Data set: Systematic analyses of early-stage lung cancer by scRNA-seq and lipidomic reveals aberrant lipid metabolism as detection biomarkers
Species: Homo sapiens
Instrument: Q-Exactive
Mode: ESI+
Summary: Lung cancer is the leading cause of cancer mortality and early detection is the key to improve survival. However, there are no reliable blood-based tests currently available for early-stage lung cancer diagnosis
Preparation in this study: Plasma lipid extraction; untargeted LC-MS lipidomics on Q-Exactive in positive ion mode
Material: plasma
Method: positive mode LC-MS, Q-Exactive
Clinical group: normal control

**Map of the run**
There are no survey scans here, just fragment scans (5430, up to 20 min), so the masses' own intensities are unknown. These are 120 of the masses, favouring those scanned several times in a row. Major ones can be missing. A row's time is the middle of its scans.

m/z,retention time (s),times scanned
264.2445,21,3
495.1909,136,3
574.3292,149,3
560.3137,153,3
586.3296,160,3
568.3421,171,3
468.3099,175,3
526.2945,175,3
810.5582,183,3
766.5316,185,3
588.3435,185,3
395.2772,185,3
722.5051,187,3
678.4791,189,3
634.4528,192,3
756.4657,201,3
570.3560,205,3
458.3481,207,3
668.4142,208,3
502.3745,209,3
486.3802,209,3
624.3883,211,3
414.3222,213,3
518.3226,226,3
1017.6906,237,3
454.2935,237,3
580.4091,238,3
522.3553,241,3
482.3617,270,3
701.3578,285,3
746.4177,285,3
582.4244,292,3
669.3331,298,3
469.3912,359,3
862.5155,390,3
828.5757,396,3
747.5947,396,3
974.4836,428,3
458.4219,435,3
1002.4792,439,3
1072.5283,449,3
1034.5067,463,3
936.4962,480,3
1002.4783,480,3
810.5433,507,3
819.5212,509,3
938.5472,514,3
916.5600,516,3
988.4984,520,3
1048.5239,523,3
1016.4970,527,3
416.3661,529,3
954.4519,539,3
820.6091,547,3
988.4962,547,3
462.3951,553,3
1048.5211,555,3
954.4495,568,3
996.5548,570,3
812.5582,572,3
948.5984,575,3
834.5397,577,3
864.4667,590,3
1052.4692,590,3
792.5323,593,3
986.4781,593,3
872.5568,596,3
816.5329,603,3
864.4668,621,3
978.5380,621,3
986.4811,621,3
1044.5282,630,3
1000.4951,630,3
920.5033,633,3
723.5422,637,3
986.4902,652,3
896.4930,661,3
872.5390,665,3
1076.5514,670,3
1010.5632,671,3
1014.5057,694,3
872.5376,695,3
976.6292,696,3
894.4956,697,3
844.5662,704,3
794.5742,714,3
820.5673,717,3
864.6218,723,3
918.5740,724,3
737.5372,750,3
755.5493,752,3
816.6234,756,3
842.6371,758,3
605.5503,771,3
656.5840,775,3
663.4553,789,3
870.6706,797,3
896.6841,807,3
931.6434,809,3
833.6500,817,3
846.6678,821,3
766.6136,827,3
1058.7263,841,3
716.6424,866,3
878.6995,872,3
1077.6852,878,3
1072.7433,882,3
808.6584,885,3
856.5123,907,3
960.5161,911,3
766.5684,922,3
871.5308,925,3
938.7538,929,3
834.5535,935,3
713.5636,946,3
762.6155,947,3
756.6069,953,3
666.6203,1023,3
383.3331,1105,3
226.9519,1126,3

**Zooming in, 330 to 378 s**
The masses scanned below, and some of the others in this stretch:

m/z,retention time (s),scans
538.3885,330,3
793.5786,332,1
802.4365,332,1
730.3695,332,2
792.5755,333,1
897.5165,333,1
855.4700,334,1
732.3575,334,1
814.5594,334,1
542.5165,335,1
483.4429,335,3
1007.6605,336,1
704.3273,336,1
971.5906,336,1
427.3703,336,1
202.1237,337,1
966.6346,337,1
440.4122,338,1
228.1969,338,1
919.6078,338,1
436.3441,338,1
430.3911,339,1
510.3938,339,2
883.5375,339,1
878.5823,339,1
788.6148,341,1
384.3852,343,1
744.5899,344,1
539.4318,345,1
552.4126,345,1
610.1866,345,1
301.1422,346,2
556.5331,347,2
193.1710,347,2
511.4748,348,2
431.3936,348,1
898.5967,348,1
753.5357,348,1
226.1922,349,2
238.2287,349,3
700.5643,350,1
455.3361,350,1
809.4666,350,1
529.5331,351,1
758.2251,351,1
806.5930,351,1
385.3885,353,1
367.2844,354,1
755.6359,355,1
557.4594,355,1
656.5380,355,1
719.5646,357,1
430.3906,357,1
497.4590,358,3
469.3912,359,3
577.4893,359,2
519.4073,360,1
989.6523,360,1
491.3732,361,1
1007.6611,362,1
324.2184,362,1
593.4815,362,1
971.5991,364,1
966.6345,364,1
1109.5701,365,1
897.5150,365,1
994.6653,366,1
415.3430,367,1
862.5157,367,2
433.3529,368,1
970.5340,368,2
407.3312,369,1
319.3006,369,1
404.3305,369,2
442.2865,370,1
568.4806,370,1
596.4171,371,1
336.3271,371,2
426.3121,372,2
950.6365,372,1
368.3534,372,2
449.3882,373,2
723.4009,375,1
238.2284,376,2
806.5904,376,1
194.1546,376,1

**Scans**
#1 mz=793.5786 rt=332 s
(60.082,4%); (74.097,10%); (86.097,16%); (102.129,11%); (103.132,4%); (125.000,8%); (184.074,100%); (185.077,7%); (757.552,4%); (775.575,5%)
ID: By mass alone: 102.129 C6H16N+, 86.097 C5H12N+, 74.097 C4H12N+.

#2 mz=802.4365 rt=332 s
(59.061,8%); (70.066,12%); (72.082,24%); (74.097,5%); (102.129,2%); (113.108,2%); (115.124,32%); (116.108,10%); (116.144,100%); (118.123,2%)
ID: By mass alone: 116.144 C7H18N+, 115.124 C6H15N2+, 74.097 C4H12N+, 72.082 C4H10N+, 70.066 C4H8N+, 59.061 C2H7N2+.

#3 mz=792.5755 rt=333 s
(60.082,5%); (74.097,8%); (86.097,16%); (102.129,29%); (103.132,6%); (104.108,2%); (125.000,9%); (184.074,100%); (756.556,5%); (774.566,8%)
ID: [M+H]+ of PC 34:1;O2, C42H82NO10P.
Peak assignments: 774.566: C42H81NO9P+ (loss of H2O) | 756.556: C42H79NO8P+ (loss of 2 H2O) | 125.000: C2H6O4P+ | 102.129: C6H16N+ | 86.097: C5H12N+ | 74.097: C4H12N+ | 60.082: C3H10N+

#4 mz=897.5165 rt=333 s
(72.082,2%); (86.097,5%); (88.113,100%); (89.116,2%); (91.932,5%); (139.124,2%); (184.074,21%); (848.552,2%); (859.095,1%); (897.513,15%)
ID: By mass alone: 88.113 C5H14N+, 86.097 C5H12N+.

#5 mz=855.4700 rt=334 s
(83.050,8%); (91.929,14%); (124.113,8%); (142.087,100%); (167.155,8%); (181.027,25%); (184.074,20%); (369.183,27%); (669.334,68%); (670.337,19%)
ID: By mass alone: 124.113 C8H14N+.

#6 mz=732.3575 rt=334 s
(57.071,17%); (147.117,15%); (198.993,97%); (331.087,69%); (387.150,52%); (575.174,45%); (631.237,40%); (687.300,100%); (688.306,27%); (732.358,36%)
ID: Precursor loses C2H7N to 687.300. By mass alone: 57.071 C4H9+.

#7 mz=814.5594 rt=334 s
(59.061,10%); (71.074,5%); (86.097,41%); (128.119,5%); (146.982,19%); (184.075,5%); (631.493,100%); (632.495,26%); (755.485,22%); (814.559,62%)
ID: Comes out with scan 3, and the two masses fit one molecule, C42H82NO10P, as [M+H]+ there and [M+Na]+ here. Likely the lipid PC 34:1;O2 (C42H82NO10P, [M+Na]+).
Peak assignments: 814.559: precursor | 755.485: C39H73NaO10P+ (loss of C3H9N) | 146.982: C2H5NaO4P+ | 86.097: C5H12N+

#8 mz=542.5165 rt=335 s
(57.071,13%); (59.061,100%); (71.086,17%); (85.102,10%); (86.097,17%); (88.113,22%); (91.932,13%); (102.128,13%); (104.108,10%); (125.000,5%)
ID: Tentative composition C33H68NO4+. The call may need more than this one scan.

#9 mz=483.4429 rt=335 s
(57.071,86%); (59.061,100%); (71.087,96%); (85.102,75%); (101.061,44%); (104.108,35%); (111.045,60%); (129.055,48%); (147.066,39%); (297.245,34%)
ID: Likely formula C30H58O4 ([M+H]+, ion C30H59O4+). Class: Fatty Acyls.
Peak assignments: 297.245: C18H33O3+ | 147.066: C6H11O4+ | 129.055: C6H9O3+ | 111.045: C6H7O2+ | 101.061: C5H9O2+ | 85.102: C6H13+ | 71.087: C5H11+ | 57.071: C4H9+
Candidates for C30H58O4 [M+H]+, with the chance of each: bis(10-methylundecyl) hexanedioate, CC(C)CCCCCCCCCOC(=O)CCCCC(=O)OCCCCCCCCCC(C)C: 0.09 | didodecyl hexanedioate, CCCCCCCCCCCCOC(=O)CCCCC(=O)OCCCCCCCCCCCC: 0.08 | bis(2-ethyldecyl) hexanedioate, CCCCCCCCC(CC)COC(=O)CCCCC(=O)OCC(CC)CCCCCCCC: 0.04 | bis(2-butyloctyl) hexanedioate, CCCCCCC(CCCC)COC(=O)CCCCC(=O)OCC(CCCC)CCCCCC: 0.03 | something else: 0.76

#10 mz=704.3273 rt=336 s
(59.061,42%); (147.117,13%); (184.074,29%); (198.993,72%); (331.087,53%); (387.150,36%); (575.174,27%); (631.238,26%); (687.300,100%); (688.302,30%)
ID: By mass alone: 59.061 C2H7N2+.

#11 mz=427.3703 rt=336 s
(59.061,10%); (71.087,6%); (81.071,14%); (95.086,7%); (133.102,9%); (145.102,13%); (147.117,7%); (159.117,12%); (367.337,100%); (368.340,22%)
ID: By mass alone: 133.102 C10H13+, 95.086 C7H11+, 81.071 C6H9+, 71.087 C5H11+, 59.061 C2H7N2+. Formula candidates: C28H47N2O+ 0.22.

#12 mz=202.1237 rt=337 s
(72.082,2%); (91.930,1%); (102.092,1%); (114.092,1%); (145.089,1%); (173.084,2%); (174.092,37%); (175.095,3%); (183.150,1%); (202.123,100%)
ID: Tentatively 6-ethoxy-2,4-dimethylquinoline, CCOc1ccc2nc(C)cc(C)c2c1 (C13H15NO, [M+H]+).
Peak assignments: 202.123: precursor | 174.092: C11H12NO+ (loss of C2H4) | 72.082: C4H10N+
Candidates for C13H15NO [M+H]+, with the chance of each: 6-ethoxy-2,4-dimethylquinoline, CCOc1ccc2nc(C)cc(C)c2c1: 0.65 | something else: 0.35

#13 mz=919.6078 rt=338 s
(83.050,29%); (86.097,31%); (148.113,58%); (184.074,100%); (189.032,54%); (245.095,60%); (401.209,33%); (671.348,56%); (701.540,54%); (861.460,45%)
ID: By mass alone: 86.097 C5H12N+.

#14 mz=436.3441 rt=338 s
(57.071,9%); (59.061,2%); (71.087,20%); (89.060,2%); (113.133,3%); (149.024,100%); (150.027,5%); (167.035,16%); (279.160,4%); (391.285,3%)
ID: Likely formula C26H42O4 ([M+NH4]+, ion C26H46NO4+). Class: Benzene and substituted derivatives.
Peak assignments: 279.160: C16H23O4+ | 167.035: C8H7O4+ | 149.024: C8H5O3+ | 71.087: C5H11+ | 57.071: C4H9+
Candidates for C26H42O4 [M+NH4]+, with the chance of each: Dinonyl phthalate, CCCCCCCCCOC(=O)c1ccccc1C(=O)OCCCCCCCCC: 0.11 | Octyl decyl phthalate, CCCCCCCCCCOC(=O)c1ccccc1C(=O)OCCCCCCCC: 0.05 | 1-O-heptyl 2-O-undecyl benzene-1,2-dicarboxylate, CCCCCCCCCCCOC(=O)c1ccccc1C(=O)OCCCCCCC: 0.04 | bis(2-ethylheptyl) benzene-1,2-dicarboxylate, CCCCCC(CC)COC(=O)c1ccccc1C(=O)OCC(CC)CCCCC: 0.03 | something else: 0.77

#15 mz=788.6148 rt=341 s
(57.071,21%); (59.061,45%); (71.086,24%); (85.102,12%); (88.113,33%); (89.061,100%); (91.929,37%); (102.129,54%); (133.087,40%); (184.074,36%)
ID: By mass alone: 102.129 C6H16N+, 89.061 C4H9O2+, 88.113 C5H14N+, 85.102 C6H13+, 71.086 C5H11+, 59.061 C2H7N2+, 57.071 C4H9+. Often a marker: 89.061 (polyethylene glycol unit); isomers are possible.

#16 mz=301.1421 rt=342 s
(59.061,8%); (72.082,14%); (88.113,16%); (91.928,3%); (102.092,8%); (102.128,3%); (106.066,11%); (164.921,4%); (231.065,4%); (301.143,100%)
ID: By mass alone: 106.066 C7H8N+, 102.128 C6H16N+, 88.113 C5H14N+, 72.082 C4H10N+, 59.061 C2H7N2+. Formula candidates: C14H17N6O2+ 0.11.

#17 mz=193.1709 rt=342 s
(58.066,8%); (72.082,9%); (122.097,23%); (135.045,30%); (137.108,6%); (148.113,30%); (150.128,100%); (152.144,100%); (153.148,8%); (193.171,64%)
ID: Tentative composition C12H21N2+.
Peak assignments: 193.171: precursor | 152.144: C10H18N+ (loss of C2H3N) | 150.128: C10H16N+ (loss of C2H5N) | 148.113: C10H14N+ (loss of C2H7N) | 137.108: C8H13N2+ (loss of C4H8) | 122.097: C8H12N+ (loss of C4H9N) | 72.082: C4H10N+ | 58.066: C3H8N+

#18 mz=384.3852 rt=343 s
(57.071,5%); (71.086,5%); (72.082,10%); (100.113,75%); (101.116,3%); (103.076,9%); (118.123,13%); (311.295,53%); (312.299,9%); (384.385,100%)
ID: Tentatively Diethylaminoethyl stearate, CCCCCCCCCCCCCCCCCC(=O)OCCN(CC)CC or a related isomer (C24H49NO2, [M+H]+). Class: Fatty Acyls.
Peak assignments: 384.385: precursor | 311.295: C20H39O2+ (loss of C4H11N) | 118.123: C6H16NO+ | 103.076: C5H11O2+ | 100.113: C6H14N+ | 72.082: C4H10N+ | 71.086: C5H11+ | 57.071: C4H9+

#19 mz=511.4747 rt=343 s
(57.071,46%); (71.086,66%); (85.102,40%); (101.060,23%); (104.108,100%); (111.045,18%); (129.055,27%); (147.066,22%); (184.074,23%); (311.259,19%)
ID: By mass alone: 104.108 C5H14NO+, 85.102 C6H13+, 71.086 C5H11+, 57.071 C4H9+. Often a marker: 104.108 (choline); isomers are possible.

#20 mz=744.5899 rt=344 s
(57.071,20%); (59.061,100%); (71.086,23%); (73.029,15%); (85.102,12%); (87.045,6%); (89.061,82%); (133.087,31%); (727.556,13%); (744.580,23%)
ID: By mass alone: 89.061 C4H9O2+, 87.045 C4H7O2+, 85.102 C6H13+, 73.029 C3H5O2+, 71.086 C5H11+, 59.061 C2H7N2+, 57.071 C4H9+. Often a marker: 89.061 (polyethylene glycol unit); isomers are possible.

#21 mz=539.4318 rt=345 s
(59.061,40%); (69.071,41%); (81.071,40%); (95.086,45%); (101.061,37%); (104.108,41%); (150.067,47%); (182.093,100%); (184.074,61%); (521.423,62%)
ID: Precursor loses H2O to 521.423. By mass alone: 104.108 C5H14NO+, 95.086 C7H11+, 81.071 C6H9+, 69.071 C5H9+, 59.061 C2H7N2+. Often a marker: 104.108 (choline); isomers are possible.

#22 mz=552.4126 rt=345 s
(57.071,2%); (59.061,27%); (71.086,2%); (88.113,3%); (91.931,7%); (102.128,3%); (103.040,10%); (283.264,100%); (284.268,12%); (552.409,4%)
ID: [M+NH4]+ of C28H54O9; probably CCCCCCCCCCCCCCCC(=O)OCCOCCOCCOCCOCCOCC(=O)O or a near isomer.
Peak assignments: 552.409: precursor | 283.264: C18H35O2+ | 103.040: C4H7O3+

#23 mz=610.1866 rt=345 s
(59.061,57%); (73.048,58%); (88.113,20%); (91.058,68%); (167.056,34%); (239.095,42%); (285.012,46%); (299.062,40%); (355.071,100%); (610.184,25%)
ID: Likely siloxane background ion.

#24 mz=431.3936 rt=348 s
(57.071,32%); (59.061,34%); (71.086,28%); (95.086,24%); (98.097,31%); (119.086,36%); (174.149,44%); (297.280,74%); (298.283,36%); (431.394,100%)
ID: By mass alone: 119.086 C9H11+, 98.097 C6H12N+, 95.086 C7H11+, 71.086 C5H11+, 59.061 C2H7N2+, 57.071 C4H9+.

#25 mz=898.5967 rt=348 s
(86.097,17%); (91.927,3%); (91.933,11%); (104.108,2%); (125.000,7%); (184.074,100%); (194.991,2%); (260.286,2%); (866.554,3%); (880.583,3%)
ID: Likely the lipid PC 44:10;O (C52H84NO9P, [M+H]+).
Peak assignments: 125.000: C2H6O4P+ | 86.097: C5H12N+

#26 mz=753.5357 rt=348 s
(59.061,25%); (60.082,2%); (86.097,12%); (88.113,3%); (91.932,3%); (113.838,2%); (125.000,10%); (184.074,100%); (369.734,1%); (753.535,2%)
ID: By mass alone: 86.097 C5H12N+, 59.061 C2H7N2+.

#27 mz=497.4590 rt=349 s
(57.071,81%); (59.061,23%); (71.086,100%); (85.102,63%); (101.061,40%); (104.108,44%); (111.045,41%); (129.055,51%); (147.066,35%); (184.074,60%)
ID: By mass alone: 104.108 C5H14NO+, 85.102 C6H13+, 71.086 C5H11+, 59.061 C2H7N2+, 57.071 C4H9+. Often a marker: 104.108 (choline); isomers are possible.

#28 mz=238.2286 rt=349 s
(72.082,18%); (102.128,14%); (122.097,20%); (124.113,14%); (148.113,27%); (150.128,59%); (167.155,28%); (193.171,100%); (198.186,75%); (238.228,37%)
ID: Precursor loses C2H7N to 193.171. By mass alone: 124.113 C8H14N+, 122.097 C8H12N+, 102.128 C6H16N+, 72.082 C4H10N+.

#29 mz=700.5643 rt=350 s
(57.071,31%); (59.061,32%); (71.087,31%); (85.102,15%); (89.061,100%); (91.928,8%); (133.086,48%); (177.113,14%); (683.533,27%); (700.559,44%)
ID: Tentatively CCCCCCCCCCCCCCCCOCCOCCOCCOCCOCCOCCOCCOCCOCCOCCO or a related isomer (C36H74O11, [M+NH4]+). Class: Organooxygen compounds.
Peak assignments: 700.559: precursor | 683.533: C36H75O11+ (loss of NH3) | 177.113: C8H17O4+ | 133.086: C6H13O3+ | 89.061: C4H9O2+ | 85.102: C6H13+ | 71.087: C5H11+ | 57.071: C4H9+

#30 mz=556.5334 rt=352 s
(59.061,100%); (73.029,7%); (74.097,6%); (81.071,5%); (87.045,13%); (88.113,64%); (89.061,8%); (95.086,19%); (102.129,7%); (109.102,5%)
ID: By mass alone: 109.102 C8H13+, 102.129 C6H16N+, 95.086 C7H11+, 89.061 C4H9O2+, 88.113 C5H14N+, 87.045 C4H7O2+, 81.071 C6H9+, 74.097 C4H12N+, 73.029 C3H5O2+, 59.061 C2H7N2+.

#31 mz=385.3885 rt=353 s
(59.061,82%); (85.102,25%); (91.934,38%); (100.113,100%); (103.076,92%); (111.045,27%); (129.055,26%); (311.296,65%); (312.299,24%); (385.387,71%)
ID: Likely formula C24H49NO2 ([M+H]+, ion C24H50NO2+). Class: Fatty Acyls. What was isolated is the M+1 isotope of that ion.

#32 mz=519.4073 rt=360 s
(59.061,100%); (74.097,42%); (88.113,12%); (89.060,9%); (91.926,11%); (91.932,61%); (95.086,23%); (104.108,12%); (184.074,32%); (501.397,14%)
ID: Precursor loses H2O to 501.397. By mass alone: 104.108 C5H14NO+, 95.086 C7H11+, 89.060 C4H9O2+, 88.113 C5H14N+, 74.097 C4H12N+, 59.061 C2H7N2+.

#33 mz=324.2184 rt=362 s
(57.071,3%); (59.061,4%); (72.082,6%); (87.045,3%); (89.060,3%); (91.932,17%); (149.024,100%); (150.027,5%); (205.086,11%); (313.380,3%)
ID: Tentatively 2-O-(3-methylbutyl) 1-O-pentyl benzene-1,2-dicarboxylate, CCCCCOC(=O)c1ccccc1C(=O)OCCC(C)C or a related isomer (C18H26O4, [M+NH4]+). Class: Benzene and substituted derivatives.
Peak assignments: 149.024: C8H5O3+

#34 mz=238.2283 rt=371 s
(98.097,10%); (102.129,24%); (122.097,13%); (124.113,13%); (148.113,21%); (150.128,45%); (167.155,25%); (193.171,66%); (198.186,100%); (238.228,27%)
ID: Tentative composition C14H28N3+. The call may need more than this one scan.
Peak assignments: 238.228: precursor | 193.171: C12H21N2+ (loss of C2H7N) | 167.155: C10H19N2+ (loss of C4H9N) | 150.128: C10H16N+ (loss of C4H12N2) | 124.113: C8H14N+ | 122.097: C8H12N+ | 102.129: C6H16N+ | 98.097: C6H12N+

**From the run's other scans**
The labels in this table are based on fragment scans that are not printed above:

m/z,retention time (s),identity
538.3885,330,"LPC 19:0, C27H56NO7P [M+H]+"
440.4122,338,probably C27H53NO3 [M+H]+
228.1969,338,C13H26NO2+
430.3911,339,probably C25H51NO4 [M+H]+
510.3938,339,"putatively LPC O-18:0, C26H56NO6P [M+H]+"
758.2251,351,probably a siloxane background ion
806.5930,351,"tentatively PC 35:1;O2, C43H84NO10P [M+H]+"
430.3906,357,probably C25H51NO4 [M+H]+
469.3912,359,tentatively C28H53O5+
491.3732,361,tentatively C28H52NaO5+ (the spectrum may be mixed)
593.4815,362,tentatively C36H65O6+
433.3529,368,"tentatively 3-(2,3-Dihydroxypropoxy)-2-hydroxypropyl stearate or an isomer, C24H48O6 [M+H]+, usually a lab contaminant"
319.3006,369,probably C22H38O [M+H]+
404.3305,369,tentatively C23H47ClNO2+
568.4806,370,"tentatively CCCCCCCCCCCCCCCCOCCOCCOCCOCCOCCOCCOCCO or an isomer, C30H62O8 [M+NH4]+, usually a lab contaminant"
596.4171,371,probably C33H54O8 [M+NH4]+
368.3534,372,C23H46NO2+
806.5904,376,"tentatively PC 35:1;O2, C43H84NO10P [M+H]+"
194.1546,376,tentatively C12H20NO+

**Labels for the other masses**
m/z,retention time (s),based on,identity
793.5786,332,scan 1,unassigned
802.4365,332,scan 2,unassigned
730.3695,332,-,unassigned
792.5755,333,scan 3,"PC 34:1;O2, C42H82NO10P [M+H]+"
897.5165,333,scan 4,unassigned
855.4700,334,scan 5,unassigned
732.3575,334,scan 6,unassigned
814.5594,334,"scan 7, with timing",probably [M+Na]+ of the molecule that gives 792.5755 (PC 34:1;O2)
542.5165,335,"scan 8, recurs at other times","tentatively C33H68NO4+ (perhaps background, or a peak's tail)"
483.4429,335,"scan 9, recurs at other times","probably C30H58O4 [M+H]+ (perhaps background, or a peak's tail)"
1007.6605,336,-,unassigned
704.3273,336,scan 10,unassigned
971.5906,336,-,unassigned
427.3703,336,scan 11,unassigned
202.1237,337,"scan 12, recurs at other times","tentatively 6-ethoxy-2,4-dimethylquinoline, C13H15NO [M+H]+ (perhaps background, or a peak's tail)"
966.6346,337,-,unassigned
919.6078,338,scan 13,unassigned
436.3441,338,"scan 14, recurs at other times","probably C26H42O4 [M+NH4]+ (perhaps background, or a peak's tail)"
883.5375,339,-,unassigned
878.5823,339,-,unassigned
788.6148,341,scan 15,unassigned
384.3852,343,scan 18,"tentatively Diethylaminoethyl stearate or an isomer, C24H49NO2 [M+H]+, usually a lab contaminant"
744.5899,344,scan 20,unassigned
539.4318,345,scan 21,unassigned
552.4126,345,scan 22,"likely CCCCCCCCCCCCCCCC(=O)OCCOCCOCCOCCOCCOCC(=O)O or an isomer, C28H54O9 [M+NH4]+, usually a lab contaminant"
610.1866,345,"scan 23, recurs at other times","probably a siloxane background ion (perhaps background, or a peak's tail)"
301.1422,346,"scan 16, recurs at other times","unassigned (perhaps background, or a peak's tail)"
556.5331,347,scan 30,unassigned
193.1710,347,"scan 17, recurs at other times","tentatively C12H21N2+ (perhaps background, or a peak's tail)"
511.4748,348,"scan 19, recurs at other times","unassigned (perhaps background, or a peak's tail)"
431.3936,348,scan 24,unassigned
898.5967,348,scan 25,"likely PC 44:10;O, C52H84NO9P [M+H]+"
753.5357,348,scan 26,unassigned
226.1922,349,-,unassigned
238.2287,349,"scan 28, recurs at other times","unassigned (perhaps background, or a peak's tail)"
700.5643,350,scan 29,"tentatively CCCCCCCCCCCCCCCCOCCOCCOCCOCCOCCOCCOCCOCCOCCOCCO or an isomer, C36H74O11 [M+NH4]+, usually a lab contaminant"
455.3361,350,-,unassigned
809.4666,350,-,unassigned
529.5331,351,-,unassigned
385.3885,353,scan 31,perhaps an isotope peak of C24H50NO2+
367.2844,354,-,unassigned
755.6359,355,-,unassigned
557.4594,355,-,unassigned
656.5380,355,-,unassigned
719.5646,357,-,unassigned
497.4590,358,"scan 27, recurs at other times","unassigned (perhaps background, or a peak's tail)"
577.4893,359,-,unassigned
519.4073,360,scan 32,unassigned
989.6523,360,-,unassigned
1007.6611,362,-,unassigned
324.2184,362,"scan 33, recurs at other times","tentatively 2-O-(3-methylbutyl) 1-O-pentyl benzene-1,2-dicarboxylate or an isomer, C18H26O4 [M+NH4]+, usually a lab contaminant (perhaps background, or a peak's tail)"
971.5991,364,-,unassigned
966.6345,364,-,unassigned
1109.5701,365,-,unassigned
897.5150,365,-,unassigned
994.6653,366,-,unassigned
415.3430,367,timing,"probably [M+H-H2O]+ of the molecule that gives 433.3529 (C24H48O6), usually a lab contaminant"
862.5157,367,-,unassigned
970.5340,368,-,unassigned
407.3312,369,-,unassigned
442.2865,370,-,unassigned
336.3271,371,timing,probably [M+NH4]+ of the molecule that gives 319.3006 (C22H38O)
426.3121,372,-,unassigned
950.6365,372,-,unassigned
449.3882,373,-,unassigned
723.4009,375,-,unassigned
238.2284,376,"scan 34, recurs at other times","tentatively C14H28N3+ (perhaps background, or a peak's tail)"

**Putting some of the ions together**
- At 333 s, 2 masses probably come from one molecule, PC 34:1;O2 (C42H82NO10P): 792.5755 [M+H]+ and 814.5594 [M+Na]+.
- At 368 s, 2 masses probably come from one molecule, tentatively 3-(2,3-Dihydroxypropoxy)-2-hydroxypropyl stearate or an isomer (C24H48O6), usually a lab contaminant: 433.3529 [M+H]+ and 415.3430 [M+H-H2O]+.
- At 369 s, 2 masses probably come from one molecule, C22H38O: 319.3006 [M+H]+ and 336.3271 [M+NH4]+.